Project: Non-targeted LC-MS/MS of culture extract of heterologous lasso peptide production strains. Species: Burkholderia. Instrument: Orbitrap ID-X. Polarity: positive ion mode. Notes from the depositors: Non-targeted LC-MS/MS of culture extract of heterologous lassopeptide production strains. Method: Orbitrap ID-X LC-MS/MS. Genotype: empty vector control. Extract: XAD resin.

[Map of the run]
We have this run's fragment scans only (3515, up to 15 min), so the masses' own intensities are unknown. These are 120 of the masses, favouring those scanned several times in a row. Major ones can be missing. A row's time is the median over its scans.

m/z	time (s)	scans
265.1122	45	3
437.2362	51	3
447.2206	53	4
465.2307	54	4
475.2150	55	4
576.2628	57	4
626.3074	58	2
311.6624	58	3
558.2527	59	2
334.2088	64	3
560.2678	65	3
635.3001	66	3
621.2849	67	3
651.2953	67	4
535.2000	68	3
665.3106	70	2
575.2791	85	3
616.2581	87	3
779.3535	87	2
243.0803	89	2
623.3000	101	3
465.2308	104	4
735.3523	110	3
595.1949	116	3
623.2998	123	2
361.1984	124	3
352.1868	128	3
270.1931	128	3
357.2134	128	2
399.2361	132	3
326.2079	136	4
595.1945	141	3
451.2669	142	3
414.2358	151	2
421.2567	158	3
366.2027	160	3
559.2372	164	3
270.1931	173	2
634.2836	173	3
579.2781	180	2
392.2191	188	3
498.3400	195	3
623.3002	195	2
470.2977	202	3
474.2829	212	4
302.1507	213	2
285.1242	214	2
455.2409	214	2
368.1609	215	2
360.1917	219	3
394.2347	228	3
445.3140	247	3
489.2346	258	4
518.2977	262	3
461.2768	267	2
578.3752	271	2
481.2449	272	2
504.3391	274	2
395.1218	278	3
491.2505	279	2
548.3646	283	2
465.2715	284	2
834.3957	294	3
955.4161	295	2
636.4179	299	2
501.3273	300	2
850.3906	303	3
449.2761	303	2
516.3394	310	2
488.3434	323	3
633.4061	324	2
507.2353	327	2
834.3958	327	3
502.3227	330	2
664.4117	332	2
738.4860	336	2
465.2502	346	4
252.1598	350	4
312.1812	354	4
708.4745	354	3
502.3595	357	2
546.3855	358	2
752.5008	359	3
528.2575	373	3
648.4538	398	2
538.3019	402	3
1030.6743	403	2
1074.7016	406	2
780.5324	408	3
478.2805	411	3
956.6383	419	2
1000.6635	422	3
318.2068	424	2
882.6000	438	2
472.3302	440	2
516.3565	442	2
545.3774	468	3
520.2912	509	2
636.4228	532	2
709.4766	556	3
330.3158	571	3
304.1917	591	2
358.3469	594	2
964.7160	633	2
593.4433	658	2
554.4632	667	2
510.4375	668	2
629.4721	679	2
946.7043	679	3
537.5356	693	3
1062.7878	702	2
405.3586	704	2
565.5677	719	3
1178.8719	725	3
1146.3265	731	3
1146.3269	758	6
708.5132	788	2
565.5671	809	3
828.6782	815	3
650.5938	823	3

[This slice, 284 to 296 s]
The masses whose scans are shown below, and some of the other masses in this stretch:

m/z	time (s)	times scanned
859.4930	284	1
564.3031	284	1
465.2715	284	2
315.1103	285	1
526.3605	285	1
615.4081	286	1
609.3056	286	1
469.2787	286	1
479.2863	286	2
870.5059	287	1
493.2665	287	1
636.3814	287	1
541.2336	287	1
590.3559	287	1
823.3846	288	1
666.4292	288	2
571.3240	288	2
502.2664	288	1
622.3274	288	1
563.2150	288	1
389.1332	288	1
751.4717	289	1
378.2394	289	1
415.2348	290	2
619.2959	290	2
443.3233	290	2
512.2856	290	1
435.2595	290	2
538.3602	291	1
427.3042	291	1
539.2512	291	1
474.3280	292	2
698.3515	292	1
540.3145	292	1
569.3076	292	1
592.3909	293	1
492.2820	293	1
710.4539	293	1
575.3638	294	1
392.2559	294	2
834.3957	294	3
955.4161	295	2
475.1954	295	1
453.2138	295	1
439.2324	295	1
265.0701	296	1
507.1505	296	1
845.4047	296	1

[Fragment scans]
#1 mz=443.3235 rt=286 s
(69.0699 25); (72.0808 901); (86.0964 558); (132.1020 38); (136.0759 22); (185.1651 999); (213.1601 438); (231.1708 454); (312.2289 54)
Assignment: Likely formula C22H42N4O5 ([M+H]+, ion C22H43N4O5+).
Ranked candidates for C22H42N4O5 [M+H]+:
CC(C)CC(NC(=O)C(NC(=O)C(CC(C)C)NC(=O)C(N)C(C)C)C(C)C)C(=O)O: 0.11
none of these: 0.89
Assigned peaks:
312.2289: C16H30N3O3+
231.1708: C11H23N2O3+
213.1601: C11H21N2O2+
185.1651: C10H21N2O+
86.0964: C5H12N+
72.0808: C4H10N+

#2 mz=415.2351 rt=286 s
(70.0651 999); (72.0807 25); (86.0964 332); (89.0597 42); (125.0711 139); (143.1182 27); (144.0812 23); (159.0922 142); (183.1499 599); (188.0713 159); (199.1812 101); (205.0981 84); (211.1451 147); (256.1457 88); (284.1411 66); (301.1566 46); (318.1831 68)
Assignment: Ion formula C22H31N4O4+; adduct and structure open.
Assigned peaks:
211.1451: C11H19N2O2+
205.0981: C11H13N2O2+
199.1812: C11H23N2O+
188.0713: C11H10NO2+
183.1499: C10H19N2O+
159.0922: C10H11N2+
125.0711: C6H9N2O+
86.0964: C5H12N+
70.0651: C4H8N+

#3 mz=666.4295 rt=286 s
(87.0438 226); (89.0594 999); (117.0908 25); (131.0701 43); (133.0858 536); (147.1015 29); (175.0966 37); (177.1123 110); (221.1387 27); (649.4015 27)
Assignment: Likely formula C29H60O15 ([M+NH4]+, ion C29H64NO15+).
Ranked candidates for C29H60O15 [M+NH4]+:
COCCOCCOCCOCCOCCOCCOCCOCCOCCOCCOCCOCCOCCOCCO: 0.16
OCCOCCOCCOCCOCCOCCOCCCOCCOCCOCCOCCOCCOCCOCCO (in silico): 0.06
none of these: 0.78
Assigned peaks:
177.1123: C8H17O4+
131.0701: C6H11O3+
89.0594: C4H9O2+
87.0438: C4H7O2+

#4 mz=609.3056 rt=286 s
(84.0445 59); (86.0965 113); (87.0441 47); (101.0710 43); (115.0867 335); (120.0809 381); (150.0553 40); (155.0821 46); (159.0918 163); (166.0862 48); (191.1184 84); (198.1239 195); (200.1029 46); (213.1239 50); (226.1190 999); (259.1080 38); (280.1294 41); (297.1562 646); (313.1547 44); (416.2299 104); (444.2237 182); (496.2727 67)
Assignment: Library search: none. No confident formula. Fragments with one fitting formula: 159.0918 C10H11N2+, 120.0809 C8H10N+, 115.0867 C5H11N2O+, 86.0965 C5H12N+, 84.0445 C4H6NO+. Often a marker: 159.0918 (tryptophan immonium), 120.0809 (phenylalanine immonium); isomers are possible.

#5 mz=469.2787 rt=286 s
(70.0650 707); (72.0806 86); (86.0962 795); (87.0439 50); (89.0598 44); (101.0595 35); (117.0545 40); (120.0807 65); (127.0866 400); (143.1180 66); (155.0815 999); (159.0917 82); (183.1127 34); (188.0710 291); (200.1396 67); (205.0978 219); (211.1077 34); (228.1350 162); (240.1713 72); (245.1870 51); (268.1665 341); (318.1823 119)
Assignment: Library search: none. No confident formula. Fragments with one fitting formula: 159.0917 C10H11N2+, 155.0815 C7H11N2O2+, 143.1180 C7H15N2O+, 127.0866 C6H11N2O+, 120.0807 C8H10N+, 86.0962 C5H12N+, 72.0806 C4H10N+, 70.0650 C4H8N+. Often a marker: 86.0962 (leucine or isoleucine immonium), 70.0650 (proline immonium); isomers are possible.

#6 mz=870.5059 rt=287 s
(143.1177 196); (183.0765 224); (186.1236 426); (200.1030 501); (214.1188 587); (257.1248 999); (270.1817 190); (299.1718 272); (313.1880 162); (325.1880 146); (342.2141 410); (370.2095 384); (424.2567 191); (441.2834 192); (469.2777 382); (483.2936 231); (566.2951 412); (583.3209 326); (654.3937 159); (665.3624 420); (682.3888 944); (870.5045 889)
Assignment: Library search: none. No confident formula. Fragments with one fitting formula: 143.1177 C7H15N2O+.

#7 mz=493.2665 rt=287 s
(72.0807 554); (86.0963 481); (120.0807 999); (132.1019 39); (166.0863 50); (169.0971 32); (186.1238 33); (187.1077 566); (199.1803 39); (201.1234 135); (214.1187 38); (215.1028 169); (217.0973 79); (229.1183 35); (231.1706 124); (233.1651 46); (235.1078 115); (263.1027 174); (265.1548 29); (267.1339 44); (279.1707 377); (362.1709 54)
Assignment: Likely formula C24H36N4O7 ([M+H]+, ion C24H37N4O7+).
Assigned peaks:
362.1709: C18H24N3O5+
279.1707: C15H23N2O3+
267.1339: C13H19N2O4+
263.1027: C13H15N2O4+
235.1078: C12H15N2O3+
233.1651: C14H21N2O+
231.1706: C11H23N2O3+
217.0973: C12H13N2O2+
215.1028: C9H15N2O4+
201.1234: C9H17N2O3+
187.1077: C8H15N2O3+
166.0863: C9H12NO2+
120.0807: C8H10N+
86.0963: C5H12N+
72.0807: C4H10N+

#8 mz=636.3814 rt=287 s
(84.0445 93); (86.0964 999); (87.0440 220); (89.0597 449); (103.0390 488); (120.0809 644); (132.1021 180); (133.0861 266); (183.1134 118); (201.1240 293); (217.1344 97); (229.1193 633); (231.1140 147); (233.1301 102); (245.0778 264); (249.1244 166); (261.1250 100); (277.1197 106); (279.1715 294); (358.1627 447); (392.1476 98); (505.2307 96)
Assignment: Ion formula C27H58NO15+; adduct and structure open. A better scan would help confirm this.
Assigned peaks:
103.0390: C4H7O3+
89.0597: C4H9O2+
87.0440: C4H7O2+

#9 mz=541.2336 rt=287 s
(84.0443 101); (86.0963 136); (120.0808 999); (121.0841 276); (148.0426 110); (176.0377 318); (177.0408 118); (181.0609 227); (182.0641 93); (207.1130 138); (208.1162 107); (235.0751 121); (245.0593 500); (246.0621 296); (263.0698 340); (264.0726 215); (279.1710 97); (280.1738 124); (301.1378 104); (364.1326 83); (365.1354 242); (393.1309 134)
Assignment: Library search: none. Tentative formulas, best first: C24H37N4O8S+ 0.12. Fragments with one fitting formula: 120.0808 C8H10N+, 86.0963 C5H12N+, 84.0443 C4H6NO+. Often a marker: 120.0808 (phenylalanine immonium); isomers are possible.

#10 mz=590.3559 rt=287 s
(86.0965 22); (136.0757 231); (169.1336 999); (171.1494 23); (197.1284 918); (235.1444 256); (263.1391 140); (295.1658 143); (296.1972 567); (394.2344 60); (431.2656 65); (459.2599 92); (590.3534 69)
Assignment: Likely formula C30H47N5O7 ([M+H]+, ion C30H48N5O7+). Class: Polypeptides.
Ranked candidates for C30H47N5O7 [M+H]+:
CC(C)CC(NC(=O)C(Cc1ccc(O)cc1)NC(=O)C(NC(=O)C(NC(=O)C1CCCN1)C(C)C)C(C)C)C(=O)O (in silico): 0.11
CCC(C)C(NC(=O)C(Cc1ccc(O)cc1)NC(=O)C(NC(=O)C(NC(=O)C1CCCN1)C(C)C)C(C)C)C(=O)O (in silico): 0.06
CCC(C)C(NC(=O)C(NC(=O)C(Cc1ccc(O)cc1)NC(=O)C(NC(=O)C1CCCN1)C(C)C)C(C)C)C(=O)O (in silico): 0.03
none of these: 0.80
Assigned peaks:
590.3534: precursor
459.2599: C24H35N4O5+
431.2656: C23H35N4O4+
394.2344: C20H32N3O5+
296.1972: C15H26N3O3+
295.1658: C15H23N2O4+
263.1391: C14H19N2O3+
235.1444: C13H19N2O2+
197.1284: C10H17N2O2+
169.1336: C9H17N2O+
136.0757: C8H10NO+

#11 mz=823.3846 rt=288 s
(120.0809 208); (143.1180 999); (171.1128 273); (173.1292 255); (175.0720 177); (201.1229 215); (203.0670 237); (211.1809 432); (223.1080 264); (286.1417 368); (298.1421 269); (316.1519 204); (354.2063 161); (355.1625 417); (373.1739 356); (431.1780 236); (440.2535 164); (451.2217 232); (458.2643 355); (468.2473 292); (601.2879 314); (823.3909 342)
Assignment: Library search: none. No confident formula. Fragments with one fitting formula: 173.1292 C8H17N2O2+, 171.1128 C8H15N2O2+, 143.1180 C7H15N2O+, 120.0809 C8H10N+. Often a marker: 120.0809 (phenylalanine immonium); isomers are possible.

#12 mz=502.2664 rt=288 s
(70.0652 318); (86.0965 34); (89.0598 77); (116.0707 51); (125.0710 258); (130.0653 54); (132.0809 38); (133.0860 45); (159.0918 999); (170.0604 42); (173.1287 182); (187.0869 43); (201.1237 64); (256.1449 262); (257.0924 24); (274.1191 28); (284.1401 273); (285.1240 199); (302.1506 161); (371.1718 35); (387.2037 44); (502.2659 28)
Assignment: Likely formula C25H35N5O6 ([M+H]+, ion C25H36N5O6+).
Assigned peaks:
502.2659: precursor
387.2037: C20H27N4O4+
302.1506: C16H20N3O3+
285.1240: C16H17N2O3+
284.1401: C16H18N3O2+
256.1449: C15H18N3O+
201.1237: C9H17N2O3+
187.0869: C11H11N2O+
173.1287: C8H17N2O2+
170.0604: C11H8NO+
159.0918: C10H11N2+
130.0653: C9H8N+
125.0710: C6H9N2O+
116.0707: C5H10NO2+
70.0652: C4H8N+

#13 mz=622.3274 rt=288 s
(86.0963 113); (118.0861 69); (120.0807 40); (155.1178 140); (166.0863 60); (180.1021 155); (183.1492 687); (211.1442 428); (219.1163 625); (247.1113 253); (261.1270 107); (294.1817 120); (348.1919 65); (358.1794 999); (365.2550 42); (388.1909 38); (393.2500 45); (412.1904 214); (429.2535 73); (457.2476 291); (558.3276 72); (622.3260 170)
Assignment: Tentative composition C30H48N5O7S+.
Assigned peaks:
622.3260: precursor
558.3276: C29H44N5O6+ (loss of CH4OS)
393.2500: C20H33N4O4+
365.2550: C19H33N4O3+
358.1794: C16H28N3O4S+
348.1919: C18H26N3O4+
294.1817: C15H24N3O3+
211.1442: C11H19N2O2+
183.1492: C10H19N2O+
180.1021: C10H14NO2+
166.0863: C9H12NO2+
155.1178: C8H15N2O+
120.0807: C8H10N+
118.0861: C5H12NO2+
86.0963: C5H12N+

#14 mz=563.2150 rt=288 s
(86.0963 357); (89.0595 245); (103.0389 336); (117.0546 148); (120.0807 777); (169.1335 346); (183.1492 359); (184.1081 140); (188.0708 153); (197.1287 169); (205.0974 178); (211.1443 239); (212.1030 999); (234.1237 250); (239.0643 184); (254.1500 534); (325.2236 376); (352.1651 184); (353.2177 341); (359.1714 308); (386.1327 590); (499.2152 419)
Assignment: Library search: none. Tentative formulas, best first: C24H36N4NaO8S+ 0.09. Fragments with one fitting formula: 169.1335 C9H17N2O+, 120.0807 C8H10N+, 117.0546 C5H9O3+, 103.0389 C4H7O3+, 89.0595 C4H9O2+, 86.0963 C5H12N+. Often a marker: 120.0807 (phenylalanine immonium), 89.0595 (polyethylene glycol unit), 86.0963 (leucine or isoleucine immonium); isomers are possible.

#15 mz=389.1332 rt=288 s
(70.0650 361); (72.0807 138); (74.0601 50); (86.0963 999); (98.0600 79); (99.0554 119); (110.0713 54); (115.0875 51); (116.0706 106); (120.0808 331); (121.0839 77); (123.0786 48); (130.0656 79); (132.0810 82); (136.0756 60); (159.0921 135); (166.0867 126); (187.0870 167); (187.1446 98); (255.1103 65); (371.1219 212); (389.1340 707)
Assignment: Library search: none. Tentative formulas, best first: C17H22N2NaO7+ 0.38; C12H26N2O10P+ 0.34. Precursor loses H2O to 371.1219. Fragments with one fitting formula: 166.0867 C9H12NO2+, 159.0921 C10H11N2+, 136.0756 C8H10NO+, 132.0810 C9H10N+, 130.0656 C9H8N+, 120.0808 C8H10N+, 116.0706 C5H10NO2+, 110.0713 C5H8N3+, 99.0554 C4H7N2O+, 98.0600 C5H8NO+, 86.0963 C5H12N+, 74.0601 C3H8NO+, 72.0807 C4H10N+, 70.0650 C4H8N+. Often a marker: 120.0808 (phenylalanine immonium), 86.0963 (leucine or isoleucine immonium), 70.0650 (proline immonium); isomers are possible.

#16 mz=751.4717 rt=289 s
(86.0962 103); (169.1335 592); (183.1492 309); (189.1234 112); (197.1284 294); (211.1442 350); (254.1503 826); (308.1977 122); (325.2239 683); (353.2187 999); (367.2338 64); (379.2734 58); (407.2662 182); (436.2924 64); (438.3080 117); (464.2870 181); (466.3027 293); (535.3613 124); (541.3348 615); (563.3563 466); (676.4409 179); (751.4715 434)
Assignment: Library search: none. No confident formula. Fragments with one fitting formula: 169.1335 C9H17N2O+, 86.0962 C5H12N+.

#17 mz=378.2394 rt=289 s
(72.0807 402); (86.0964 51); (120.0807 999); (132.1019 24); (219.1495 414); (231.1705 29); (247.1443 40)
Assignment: Tentatively Phe-Leu-Val, CC(C)CC(NC(=O)C(N)Cc1ccccc1)C(=O)NC(C(=O)O)C(C)C or a related isomer (C20H31N3O4, [M+H]+).
Assigned peaks:
219.1495: C13H19N2O+
120.0807: C8H10N+
86.0964: C5H12N+
72.0807: C4H10N+

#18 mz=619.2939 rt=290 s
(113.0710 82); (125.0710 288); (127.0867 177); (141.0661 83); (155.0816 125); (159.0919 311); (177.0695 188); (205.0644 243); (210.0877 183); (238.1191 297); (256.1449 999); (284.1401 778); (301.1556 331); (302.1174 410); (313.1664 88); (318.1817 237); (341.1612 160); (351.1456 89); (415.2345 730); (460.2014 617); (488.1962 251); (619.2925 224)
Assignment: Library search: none. No confident formula. Fragments with one fitting formula: 159.0919 C10H11N2+, 155.0816 C7H11N2O2+, 141.0661 C6H9N2O2+, 127.0867 C6H11N2O+, 125.0710 C6H9N2O+, 113.0710 C5H9N2O+. Often a marker: 159.0919 (tryptophan immonium); isomers are possible.

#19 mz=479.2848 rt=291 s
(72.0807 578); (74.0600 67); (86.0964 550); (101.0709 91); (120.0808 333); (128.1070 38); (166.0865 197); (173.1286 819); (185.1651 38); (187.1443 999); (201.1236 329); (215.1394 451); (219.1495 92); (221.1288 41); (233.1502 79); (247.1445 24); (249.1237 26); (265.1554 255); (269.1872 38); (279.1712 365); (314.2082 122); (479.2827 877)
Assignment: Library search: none. No confident formula. Fragments with one fitting formula: 173.1286 C8H17N2O2+, 166.0865 C9H12NO2+, 120.0808 C8H10N+, 101.0709 C4H9N2O+, 86.0964 C5H12N+, 74.0600 C3H8NO+, 72.0807 C4H10N+. Often a marker: 120.0808 (phenylalanine immonium), 86.0964 (leucine or isoleucine immonium); isomers are possible.

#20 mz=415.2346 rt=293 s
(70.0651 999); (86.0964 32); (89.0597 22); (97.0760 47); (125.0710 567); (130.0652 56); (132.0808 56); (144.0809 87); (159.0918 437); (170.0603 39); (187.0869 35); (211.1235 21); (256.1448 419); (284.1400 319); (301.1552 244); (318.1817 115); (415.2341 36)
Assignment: Tentatively CCC(C)C(NC(=O)C(Cc1c[nH]c2ccccc12)NC(=O)C1CCCN1)C(=O)O or a related isomer (C22H30N4O4, [M+H]+).
Ranked candidates for C22H30N4O4 [M+H]+:
CCC(C)C(NC(=O)C(Cc1c[nH]c2ccccc12)NC(=O)C1CCCN1)C(=O)O: 0.24
CC(C)CC(NC(=O)C(Cc1c[nH]c2ccccc12)NC(=O)C1CCCN1)C(=O)O: 0.12
none of these: 0.64
Assigned peaks:
415.2341: precursor
318.1817: C17H24N3O3+ (loss of C5H7NO)
301.1552: C17H21N2O3+
284.1400: C16H18N3O2+
256.1448: C15H18N3O+
159.0918: C10H11N2+
144.0809: C10H10N+
132.0808: C9H10N+
130.0652: C9H8N+
125.0710: C6H9N2O+
97.0760: C5H9N2+
70.0651: C4H8N+

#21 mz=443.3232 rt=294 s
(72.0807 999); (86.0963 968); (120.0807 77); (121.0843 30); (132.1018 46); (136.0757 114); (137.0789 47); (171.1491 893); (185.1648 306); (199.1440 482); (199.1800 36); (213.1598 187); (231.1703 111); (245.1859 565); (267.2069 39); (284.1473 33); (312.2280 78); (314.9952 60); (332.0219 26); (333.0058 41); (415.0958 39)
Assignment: Likely formula C22H42N4O5 ([M+H]+, ion C22H43N4O5+).
Assigned peaks:
312.2280: C16H30N3O3+
245.1859: C12H25N2O3+
231.1703: C11H23N2O3+
213.1598: C11H21N2O2+
199.1440: C10H19N2O2+
185.1648: C10H21N2O+
171.1491: C9H19N2O+
136.0757: C8H10NO+
132.1018: C6H14NO2+
120.0807: C8H10N+
86.0963: C5H12N+
72.0807: C4H10N+

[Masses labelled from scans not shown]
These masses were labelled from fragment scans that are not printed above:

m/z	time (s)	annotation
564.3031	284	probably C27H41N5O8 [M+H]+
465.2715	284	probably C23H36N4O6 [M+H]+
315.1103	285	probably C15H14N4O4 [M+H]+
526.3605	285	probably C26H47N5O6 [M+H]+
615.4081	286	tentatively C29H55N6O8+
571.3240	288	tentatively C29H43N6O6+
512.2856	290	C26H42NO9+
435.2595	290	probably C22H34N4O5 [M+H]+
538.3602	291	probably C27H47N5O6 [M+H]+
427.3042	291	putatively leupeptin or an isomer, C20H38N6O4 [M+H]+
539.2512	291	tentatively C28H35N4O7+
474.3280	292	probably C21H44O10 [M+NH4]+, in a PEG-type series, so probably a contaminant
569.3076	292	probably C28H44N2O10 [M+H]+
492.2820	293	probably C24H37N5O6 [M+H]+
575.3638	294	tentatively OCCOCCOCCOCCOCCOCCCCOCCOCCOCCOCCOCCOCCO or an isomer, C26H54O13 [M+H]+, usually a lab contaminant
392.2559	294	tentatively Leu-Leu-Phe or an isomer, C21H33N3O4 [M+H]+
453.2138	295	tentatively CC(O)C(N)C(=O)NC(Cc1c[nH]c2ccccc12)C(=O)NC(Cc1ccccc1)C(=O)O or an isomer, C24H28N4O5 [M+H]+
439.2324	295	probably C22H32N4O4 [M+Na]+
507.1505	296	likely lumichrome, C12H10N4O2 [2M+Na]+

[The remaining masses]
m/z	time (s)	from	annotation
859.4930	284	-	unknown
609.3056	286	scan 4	unknown
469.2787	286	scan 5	unknown
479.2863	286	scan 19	unknown
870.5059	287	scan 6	unknown
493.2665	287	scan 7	probably C24H36N4O7 [M+H]+
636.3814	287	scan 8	probably C27H58NO15+
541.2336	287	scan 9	unknown
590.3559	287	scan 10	probably C30H47N5O7 [M+H]+
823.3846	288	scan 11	unknown
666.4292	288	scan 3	probably C29H60O15 [M+NH4]+, in a PEG-type series, so probably a contaminant
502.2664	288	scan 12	probably C25H35N5O6 [M+H]+
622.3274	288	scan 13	tentatively C30H48N5O7S+
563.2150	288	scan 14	unknown
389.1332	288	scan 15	unknown
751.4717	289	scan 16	unknown
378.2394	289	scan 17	tentatively Phe-Leu-Val or an isomer, C20H31N3O4 [M+H]+
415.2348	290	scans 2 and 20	tentatively CCC(C)C(NC(=O)C(Cc1c[nH]c2ccccc12)NC(=O)C1CCCN1)C(=O)O or an isomer, C22H30N4O4 [M+H]+
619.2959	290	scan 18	unknown
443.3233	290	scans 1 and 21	probably C22H42N4O5 [M+H]+
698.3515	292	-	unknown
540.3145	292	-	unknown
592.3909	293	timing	probably [M+NH4]+ of the molecule that gives 575.3638 (tentatively OCCOCCOCCOCCOCCOCCCCOCCOCCOCCOCCOCCOCCO or an isomer), usually a lab contaminant
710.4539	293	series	likely an ethoxylated polymer, in a series 44.026 Da apart in neutral mass
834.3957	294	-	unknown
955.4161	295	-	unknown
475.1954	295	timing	probably [M+Na]+ of the molecule that gives 453.2138 (C24H28N4O5)
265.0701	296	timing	probably [M+Na]+ of the molecule that gives 507.1505 (likely lumichrome)
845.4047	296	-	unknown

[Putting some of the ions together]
- At 294 s, 2 masses probably come from one molecule, tentatively OCCOCCOCCOCCOCCOCCCCOCCOCCOCCOCCOCCOCCO or an isomer (C26H54O13), usually a lab contaminant: 575.3638 [M+H]+ and 592.3909 [M+NH4]+.
- At 295 s, 2 masses probably come from one molecule, tentatively CC(O)C(N)C(=O)NC(Cc1c[nH]c2ccccc12)C(=O)NC(Cc1ccccc1)C(=O)O or an isomer (C24H28N4O5): 453.2138 [M+H]+ and 475.1954 [M+Na]+.
- At 296 s, 2 masses probably come from one molecule, likely lumichrome (C12H10N4O2): 507.1505 [2M+Na]+ and 265.0701 [M+Na]+.